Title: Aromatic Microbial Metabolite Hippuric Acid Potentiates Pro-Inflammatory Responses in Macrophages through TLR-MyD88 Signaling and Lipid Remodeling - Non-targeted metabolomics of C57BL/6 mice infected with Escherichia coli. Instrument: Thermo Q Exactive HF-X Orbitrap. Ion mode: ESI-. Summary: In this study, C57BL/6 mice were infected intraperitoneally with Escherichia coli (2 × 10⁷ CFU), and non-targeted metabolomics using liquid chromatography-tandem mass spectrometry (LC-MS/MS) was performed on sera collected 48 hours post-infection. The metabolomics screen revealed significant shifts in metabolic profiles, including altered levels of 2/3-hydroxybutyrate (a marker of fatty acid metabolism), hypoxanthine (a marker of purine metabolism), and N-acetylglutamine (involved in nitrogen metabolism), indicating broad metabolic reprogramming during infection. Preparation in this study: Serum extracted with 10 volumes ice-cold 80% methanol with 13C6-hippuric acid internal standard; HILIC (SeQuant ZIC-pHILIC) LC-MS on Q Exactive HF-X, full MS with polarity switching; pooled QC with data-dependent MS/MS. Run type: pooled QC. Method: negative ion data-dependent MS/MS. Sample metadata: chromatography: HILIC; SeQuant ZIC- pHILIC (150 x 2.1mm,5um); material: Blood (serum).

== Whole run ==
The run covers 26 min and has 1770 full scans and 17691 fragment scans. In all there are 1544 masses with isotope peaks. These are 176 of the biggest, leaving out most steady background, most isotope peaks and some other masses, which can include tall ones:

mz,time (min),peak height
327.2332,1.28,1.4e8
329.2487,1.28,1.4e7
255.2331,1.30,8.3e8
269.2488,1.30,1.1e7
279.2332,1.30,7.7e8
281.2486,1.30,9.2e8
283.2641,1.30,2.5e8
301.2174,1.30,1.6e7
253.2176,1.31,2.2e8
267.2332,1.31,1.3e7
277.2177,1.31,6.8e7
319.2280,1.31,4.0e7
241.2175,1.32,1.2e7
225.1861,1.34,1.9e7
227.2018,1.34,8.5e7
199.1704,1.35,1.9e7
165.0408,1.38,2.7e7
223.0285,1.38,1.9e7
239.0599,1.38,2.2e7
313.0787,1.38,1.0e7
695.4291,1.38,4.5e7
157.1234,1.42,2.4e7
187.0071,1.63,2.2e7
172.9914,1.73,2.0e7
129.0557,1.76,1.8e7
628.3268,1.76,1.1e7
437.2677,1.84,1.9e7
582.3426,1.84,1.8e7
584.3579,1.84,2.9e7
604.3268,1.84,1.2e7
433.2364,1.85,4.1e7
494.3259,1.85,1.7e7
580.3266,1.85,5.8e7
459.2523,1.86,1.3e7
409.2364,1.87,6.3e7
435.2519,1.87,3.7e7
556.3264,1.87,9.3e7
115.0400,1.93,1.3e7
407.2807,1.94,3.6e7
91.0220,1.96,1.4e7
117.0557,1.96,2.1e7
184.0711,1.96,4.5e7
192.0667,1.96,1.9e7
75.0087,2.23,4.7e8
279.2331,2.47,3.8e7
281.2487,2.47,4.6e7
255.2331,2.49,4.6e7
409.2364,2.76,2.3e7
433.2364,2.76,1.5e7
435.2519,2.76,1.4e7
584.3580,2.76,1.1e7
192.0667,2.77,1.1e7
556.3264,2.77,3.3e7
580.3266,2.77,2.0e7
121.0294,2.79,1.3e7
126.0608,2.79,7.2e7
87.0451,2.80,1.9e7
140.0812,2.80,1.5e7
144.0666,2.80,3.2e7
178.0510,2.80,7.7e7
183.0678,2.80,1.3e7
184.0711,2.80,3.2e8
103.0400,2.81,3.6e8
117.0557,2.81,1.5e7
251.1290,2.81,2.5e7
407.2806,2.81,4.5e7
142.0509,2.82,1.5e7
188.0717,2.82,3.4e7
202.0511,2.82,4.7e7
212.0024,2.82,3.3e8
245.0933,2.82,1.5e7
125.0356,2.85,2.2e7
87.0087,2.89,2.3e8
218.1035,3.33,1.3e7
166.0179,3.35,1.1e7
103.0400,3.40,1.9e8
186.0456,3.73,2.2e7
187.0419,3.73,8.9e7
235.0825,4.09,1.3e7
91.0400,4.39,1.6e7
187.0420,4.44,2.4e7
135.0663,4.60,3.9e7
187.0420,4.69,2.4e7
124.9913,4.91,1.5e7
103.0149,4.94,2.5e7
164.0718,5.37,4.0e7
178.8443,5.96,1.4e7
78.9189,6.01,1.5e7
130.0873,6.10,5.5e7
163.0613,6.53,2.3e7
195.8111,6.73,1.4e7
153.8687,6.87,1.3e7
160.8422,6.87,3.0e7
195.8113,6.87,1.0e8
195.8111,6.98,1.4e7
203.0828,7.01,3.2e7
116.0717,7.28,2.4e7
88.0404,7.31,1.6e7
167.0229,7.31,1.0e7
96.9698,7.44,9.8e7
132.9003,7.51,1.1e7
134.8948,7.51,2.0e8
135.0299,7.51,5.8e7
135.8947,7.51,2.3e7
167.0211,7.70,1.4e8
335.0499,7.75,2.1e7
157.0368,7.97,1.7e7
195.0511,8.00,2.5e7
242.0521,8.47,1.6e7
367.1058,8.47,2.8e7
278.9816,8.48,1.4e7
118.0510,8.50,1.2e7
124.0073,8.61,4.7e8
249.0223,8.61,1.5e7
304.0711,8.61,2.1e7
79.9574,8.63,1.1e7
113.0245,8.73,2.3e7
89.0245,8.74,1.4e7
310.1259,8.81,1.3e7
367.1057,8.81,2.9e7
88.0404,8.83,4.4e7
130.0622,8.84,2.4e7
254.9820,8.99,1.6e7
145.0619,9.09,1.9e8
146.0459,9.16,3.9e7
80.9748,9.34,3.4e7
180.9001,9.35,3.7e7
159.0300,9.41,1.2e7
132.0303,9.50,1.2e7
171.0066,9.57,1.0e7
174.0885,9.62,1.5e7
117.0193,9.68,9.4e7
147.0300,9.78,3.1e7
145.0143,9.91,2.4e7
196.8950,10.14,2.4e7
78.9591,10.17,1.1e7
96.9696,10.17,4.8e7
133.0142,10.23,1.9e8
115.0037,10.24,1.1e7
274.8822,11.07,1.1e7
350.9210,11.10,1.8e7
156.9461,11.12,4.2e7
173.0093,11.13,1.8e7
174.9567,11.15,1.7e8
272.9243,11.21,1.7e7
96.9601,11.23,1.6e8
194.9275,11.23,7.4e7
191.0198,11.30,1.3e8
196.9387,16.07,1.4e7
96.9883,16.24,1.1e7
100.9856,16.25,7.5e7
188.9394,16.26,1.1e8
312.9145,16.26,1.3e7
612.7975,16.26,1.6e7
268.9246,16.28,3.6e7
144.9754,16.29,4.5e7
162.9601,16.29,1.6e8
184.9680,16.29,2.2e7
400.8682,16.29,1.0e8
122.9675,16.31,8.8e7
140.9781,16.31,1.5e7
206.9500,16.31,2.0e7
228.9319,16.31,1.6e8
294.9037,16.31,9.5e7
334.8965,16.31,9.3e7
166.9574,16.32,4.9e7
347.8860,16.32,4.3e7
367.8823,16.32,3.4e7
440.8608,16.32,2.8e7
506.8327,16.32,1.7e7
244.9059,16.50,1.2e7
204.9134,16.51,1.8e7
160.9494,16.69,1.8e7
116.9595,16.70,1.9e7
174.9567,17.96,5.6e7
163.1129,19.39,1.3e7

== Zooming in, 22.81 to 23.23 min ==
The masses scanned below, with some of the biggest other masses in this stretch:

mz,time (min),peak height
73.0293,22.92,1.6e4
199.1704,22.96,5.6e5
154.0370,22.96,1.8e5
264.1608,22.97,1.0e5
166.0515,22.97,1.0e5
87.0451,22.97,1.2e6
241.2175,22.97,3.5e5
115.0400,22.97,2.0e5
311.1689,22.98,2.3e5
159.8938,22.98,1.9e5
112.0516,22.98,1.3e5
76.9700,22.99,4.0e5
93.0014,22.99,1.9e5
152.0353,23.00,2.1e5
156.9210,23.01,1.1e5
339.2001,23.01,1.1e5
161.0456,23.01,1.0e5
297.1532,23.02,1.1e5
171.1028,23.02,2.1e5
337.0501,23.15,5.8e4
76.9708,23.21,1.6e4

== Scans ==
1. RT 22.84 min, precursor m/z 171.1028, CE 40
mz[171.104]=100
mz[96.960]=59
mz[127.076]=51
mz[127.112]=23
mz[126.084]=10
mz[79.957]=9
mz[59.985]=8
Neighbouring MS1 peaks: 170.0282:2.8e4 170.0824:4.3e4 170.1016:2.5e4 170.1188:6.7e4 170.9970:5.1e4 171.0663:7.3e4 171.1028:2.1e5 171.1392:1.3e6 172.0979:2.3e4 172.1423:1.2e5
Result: Ion formula C9H15O3-; adduct and structure open. The spectrum may be mixed.
Peaks: 171.104 C9H15O3- (precursor) | 127.112 C8H15O- | 127.076 C7H11O2-

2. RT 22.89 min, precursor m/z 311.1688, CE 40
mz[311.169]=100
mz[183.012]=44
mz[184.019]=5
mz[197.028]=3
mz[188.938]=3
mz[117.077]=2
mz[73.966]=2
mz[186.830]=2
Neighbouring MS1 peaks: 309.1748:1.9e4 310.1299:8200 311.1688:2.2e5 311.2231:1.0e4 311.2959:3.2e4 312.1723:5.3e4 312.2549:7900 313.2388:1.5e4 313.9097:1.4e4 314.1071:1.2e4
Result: Ion C17H27O3S-, likely [M-H]- of C17H28O3S; structure open. Likely class: Benzene and substituted derivatives.
Chance of each structure for C17H28O3S [M-H]-: 0.13 4-undecan-3-ylbenzenesulfonic acid, CCCCCCCCC(CC)c1ccc(S(=O)(=O)O)cc1 | 0.11 4-undecan-6-ylbenzenesulfonic acid, CCCCCC(CCCCC)c1ccc(S(=O)(=O)O)cc1 | 0.07 C11-LAS, CCCCCCC(CCCC)c1ccc(S(=O)(=O)O)cc1 | 0.07 4-undecan-2-ylbenzenesulfonic acid, CCCCCCCCCC(C)c1ccc(S(=O)(=O)O)cc1 | 0.62 not listed
Peaks: 311.169 C17H27O3S- (precursor) | 197.028 C9H9O3S- | 184.019 C8H8O3S-• | 183.012 C8H7O3S-

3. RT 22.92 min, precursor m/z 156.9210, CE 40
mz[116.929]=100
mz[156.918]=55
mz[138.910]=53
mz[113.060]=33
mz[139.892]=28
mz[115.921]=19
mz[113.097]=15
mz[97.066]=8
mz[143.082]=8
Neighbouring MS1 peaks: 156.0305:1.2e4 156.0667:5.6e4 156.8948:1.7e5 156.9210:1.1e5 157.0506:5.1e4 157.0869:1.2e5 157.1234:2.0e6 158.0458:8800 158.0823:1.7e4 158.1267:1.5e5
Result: Reads as inorganic or metal-containing ion. The spectrum may be mixed.

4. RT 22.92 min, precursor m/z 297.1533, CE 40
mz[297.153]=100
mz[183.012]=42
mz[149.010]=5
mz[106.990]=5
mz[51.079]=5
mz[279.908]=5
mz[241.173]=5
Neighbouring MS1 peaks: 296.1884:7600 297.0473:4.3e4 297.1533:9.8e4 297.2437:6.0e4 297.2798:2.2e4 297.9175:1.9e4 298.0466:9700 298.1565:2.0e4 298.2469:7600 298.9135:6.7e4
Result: Ion formula C16H25O3S-; adduct and structure open. Likely class: Benzene and substituted derivatives. A better scan would help confirm this. The spectrum may be mixed.
Peaks: 297.153 C16H25O3S- (precursor) | 183.012 C8H7O3S-

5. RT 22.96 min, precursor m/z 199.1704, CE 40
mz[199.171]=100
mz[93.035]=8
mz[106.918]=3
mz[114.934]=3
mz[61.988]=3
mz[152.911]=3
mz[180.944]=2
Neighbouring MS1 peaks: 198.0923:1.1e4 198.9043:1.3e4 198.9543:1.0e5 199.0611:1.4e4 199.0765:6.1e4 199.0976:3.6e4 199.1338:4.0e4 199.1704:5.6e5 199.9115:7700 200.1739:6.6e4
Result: Best ion formula, uncertain: C12H23O2-.

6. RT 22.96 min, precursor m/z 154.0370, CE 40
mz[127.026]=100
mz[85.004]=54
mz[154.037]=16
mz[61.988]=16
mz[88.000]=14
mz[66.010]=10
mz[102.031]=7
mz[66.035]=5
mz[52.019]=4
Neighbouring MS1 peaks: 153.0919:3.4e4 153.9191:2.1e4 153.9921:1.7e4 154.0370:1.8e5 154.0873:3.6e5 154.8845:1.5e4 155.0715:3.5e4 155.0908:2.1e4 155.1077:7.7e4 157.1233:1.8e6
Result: Neutral losses: HCN to 127.026. The spectrum may be mixed.

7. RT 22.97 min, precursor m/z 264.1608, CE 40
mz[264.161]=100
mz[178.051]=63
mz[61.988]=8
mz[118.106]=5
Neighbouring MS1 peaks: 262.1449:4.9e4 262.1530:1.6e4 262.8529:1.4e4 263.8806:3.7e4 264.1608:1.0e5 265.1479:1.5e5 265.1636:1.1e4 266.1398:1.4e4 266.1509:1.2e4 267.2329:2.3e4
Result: Best ion formula, uncertain: C15H22NO3-.
Peaks: 264.161 C15H22NO3- (precursor) | 178.051 C9H8NO3-

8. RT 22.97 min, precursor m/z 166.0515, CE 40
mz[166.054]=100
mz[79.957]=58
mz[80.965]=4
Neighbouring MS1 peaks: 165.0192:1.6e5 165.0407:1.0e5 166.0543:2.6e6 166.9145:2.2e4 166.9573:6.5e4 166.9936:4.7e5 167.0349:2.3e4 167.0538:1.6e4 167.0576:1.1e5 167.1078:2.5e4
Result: Ion C5H12NO3S-, likely [M-H]- of C5H13NO3S; structure open. Likely class: Organic sulfonic acids and derivatives.
Chance of each structure for C5H13NO3S [M-H]-: 0.05 5-aminopentane-1-sulfonic acid, NCCCCCS(=O)(=O)O | 0.05 2-(propylamino)ethanesulfonic acid, CCCNCCS(=O)(=O)O | 0.04 2-methyl-1-(methylamino)propane-1-sulfonic acid, CNC(C(C)C)S(=O)(=O)O | 0.04 3-amino-2-methylbutane-2-sulfonic acid, CC(N)C(C)(C)S(=O)(=O)O | 0.82 not listed
Peaks: 166.054 C5H12NO3S- (precursor) | 80.965 HO3S-

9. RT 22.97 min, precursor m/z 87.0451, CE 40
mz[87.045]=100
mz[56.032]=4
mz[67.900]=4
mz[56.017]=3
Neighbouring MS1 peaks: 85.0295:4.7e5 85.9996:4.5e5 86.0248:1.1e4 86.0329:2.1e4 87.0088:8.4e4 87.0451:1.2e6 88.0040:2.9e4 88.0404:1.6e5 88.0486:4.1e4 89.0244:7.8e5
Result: Best ion formula, uncertain: C4H7O2-.

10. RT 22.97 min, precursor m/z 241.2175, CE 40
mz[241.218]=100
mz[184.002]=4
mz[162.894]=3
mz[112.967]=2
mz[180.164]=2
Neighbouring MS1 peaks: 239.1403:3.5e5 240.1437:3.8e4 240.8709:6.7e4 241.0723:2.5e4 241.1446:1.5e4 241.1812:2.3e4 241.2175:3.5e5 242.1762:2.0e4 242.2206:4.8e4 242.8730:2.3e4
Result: Best ion formula, uncertain: C15H29O2-.

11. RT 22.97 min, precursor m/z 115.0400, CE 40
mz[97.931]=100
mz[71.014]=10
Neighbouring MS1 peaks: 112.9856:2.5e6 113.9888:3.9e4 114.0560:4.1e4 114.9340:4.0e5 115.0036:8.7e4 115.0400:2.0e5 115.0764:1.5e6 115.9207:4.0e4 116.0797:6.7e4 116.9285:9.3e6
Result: Ion formula C5H7O3-; adduct and structure open. A better scan would help confirm this. The spectrum may be mixed.

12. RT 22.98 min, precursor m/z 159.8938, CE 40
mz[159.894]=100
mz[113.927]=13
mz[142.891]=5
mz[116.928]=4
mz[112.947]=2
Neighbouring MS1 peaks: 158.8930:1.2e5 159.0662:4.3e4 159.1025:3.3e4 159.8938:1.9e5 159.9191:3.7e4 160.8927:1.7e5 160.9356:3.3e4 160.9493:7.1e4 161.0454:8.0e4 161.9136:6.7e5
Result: Reads as inorganic or metal-containing ion.

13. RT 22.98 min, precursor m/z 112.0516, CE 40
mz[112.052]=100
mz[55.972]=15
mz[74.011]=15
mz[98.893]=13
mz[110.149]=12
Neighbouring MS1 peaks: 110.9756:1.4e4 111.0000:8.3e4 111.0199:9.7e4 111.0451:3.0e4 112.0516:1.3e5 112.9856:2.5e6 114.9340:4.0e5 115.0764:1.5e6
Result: Best ion formula, uncertain: C4H6N3O-.

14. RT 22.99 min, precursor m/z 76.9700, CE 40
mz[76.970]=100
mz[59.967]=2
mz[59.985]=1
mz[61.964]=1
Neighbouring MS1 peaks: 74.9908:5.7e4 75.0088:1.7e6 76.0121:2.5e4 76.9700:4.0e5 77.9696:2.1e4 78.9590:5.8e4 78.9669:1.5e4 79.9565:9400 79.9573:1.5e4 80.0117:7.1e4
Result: Reads as inorganic or metal-containing ion. A better scan would help confirm this.

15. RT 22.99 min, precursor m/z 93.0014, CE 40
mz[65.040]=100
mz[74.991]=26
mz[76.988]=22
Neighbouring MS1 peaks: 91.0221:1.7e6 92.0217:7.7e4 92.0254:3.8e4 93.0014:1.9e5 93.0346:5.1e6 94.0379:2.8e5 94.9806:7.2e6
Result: Best ion formula, uncertain: C2H5O2S-. Another ion of the same compound would help confirm this. The spectrum may be mixed.

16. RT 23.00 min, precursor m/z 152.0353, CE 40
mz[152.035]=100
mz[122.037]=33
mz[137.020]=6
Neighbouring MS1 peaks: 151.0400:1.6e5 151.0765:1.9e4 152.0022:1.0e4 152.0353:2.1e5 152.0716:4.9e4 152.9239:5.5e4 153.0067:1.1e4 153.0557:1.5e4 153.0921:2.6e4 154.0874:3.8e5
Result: Ion C7H6NO3-, likely [M-H]- of C7H7NO3; structure open.

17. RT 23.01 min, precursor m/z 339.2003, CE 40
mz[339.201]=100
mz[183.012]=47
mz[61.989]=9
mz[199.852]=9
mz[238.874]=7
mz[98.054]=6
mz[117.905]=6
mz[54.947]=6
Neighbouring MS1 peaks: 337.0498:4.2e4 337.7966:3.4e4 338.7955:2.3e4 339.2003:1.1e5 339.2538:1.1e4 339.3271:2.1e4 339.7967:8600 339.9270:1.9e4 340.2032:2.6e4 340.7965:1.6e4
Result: Candidate ion formulas, none certain: C19H31O3S-, score 0.15.

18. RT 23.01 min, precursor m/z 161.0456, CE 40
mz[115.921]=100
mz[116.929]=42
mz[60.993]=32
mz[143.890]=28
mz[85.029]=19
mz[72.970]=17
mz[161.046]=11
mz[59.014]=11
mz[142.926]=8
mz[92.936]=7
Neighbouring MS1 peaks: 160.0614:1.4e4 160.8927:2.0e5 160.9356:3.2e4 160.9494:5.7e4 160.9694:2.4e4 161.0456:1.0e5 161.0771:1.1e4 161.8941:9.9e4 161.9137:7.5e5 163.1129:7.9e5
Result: Best ion formula, uncertain: C6H9O5-. The spectrum may be mixed.

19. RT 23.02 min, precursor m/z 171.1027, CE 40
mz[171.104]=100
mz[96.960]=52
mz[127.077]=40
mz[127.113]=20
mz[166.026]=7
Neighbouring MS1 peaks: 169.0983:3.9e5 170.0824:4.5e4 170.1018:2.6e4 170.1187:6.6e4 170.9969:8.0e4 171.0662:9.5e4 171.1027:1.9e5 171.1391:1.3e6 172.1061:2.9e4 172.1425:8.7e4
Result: Best ion formula, uncertain: C9H15O3-. The spectrum may be mixed.
Peaks: 171.104 C9H15O3- (precursor) | 127.113 C8H15O- | 127.077 C7H11O2-

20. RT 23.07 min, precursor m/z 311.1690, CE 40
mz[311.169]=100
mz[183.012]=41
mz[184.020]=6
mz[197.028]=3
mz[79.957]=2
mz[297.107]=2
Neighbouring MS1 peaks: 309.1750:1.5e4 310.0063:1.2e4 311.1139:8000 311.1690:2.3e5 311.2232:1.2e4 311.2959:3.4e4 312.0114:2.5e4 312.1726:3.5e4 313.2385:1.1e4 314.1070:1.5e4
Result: Ion C17H27O3S-, likely [M-H]- of C17H28O3S; structure open. Likely class: Benzene and substituted derivatives.
Chance of each structure for C17H28O3S [M-H]-: 0.13 4-undecan-3-ylbenzenesulfonic acid, CCCCCCCCC(CC)c1ccc(S(=O)(=O)O)cc1 | 0.11 4-undecan-6-ylbenzenesulfonic acid, CCCCCC(CCCCC)c1ccc(S(=O)(=O)O)cc1 | 0.07 C11-LAS, CCCCCCC(CCCC)c1ccc(S(=O)(=O)O)cc1 | 0.07 4-undecan-2-ylbenzenesulfonic acid, CCCCCCCCCC(C)c1ccc(S(=O)(=O)O)cc1 | 0.62 not listed
Peaks: 311.169 C17H27O3S- (precursor) | 197.028 C9H9O3S- | 184.020 C8H8O3S-• | 183.012 C8H7O3S-

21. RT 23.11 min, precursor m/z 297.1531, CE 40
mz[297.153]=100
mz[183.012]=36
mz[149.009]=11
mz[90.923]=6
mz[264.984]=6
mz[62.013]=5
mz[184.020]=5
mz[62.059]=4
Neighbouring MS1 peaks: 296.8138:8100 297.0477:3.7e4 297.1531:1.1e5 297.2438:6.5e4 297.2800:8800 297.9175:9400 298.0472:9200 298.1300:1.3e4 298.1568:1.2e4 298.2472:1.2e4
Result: Ion formula C16H25O3S-; adduct and structure open. Likely class: Benzene and substituted derivatives.
Peaks: 297.153 C16H25O3S- (precursor) | 184.020 C8H8O3S-• | 183.012 C8H7O3S-

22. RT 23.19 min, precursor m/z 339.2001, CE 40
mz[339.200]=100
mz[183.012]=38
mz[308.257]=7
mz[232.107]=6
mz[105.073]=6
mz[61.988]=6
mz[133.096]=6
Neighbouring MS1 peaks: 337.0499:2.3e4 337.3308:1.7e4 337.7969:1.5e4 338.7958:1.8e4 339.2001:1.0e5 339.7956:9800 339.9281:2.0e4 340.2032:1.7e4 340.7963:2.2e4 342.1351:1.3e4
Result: Candidate ion formulas, none certain: C19H31O3S-, score 0.17.

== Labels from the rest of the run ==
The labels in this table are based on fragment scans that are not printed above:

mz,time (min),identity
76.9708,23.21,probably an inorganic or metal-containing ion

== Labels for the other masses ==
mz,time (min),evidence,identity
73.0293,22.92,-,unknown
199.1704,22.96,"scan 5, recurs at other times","tentatively C12H23O2- (perhaps background, or a peak's tail)"
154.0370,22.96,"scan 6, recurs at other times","unknown (perhaps background, or a peak's tail)"
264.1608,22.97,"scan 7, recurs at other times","tentatively C15H22NO3- (perhaps background, or a peak's tail)"
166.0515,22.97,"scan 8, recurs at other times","probably C5H13NO3S [M-H]- (perhaps background, or a peak's tail)"
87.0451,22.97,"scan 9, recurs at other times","tentatively C4H7O2- (perhaps background, or a peak's tail)"
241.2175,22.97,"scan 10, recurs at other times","tentatively C15H29O2- (perhaps background, or a peak's tail)"
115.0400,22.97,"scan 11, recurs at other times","probably C5H7O3- (the spectrum may be mixed) (perhaps background, or a peak's tail)"
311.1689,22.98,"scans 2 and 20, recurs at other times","probably C17H28O3S [M-H]- (perhaps background, or a peak's tail)"
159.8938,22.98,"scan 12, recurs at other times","probably an inorganic or metal-containing ion (perhaps background, or a peak's tail)"
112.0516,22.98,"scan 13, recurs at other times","tentatively C4H6N3O- (perhaps background, or a peak's tail)"
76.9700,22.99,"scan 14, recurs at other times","probably an inorganic or metal-containing ion (perhaps background, or a peak's tail)"
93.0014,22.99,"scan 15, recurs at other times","tentatively C2H5O2S- (the spectrum may be mixed) (perhaps background, or a peak's tail)"
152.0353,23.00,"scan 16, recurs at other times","probably C7H7NO3 [M-H]- (perhaps background, or a peak's tail)"
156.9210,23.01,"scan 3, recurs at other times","probably an inorganic or metal-containing ion (perhaps background, or a peak's tail)"
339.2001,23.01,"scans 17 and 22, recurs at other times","unknown (perhaps background, or a peak's tail)"
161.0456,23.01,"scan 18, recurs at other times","tentatively C6H9O5- (the spectrum may be mixed) (perhaps background, or a peak's tail)"
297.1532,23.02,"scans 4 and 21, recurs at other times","probably C16H25O3S- (the spectrum may be mixed) (perhaps background, or a peak's tail)"
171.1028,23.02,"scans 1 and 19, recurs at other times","C9H15O3- (the spectrum may be mixed) (perhaps background, or a peak's tail)"
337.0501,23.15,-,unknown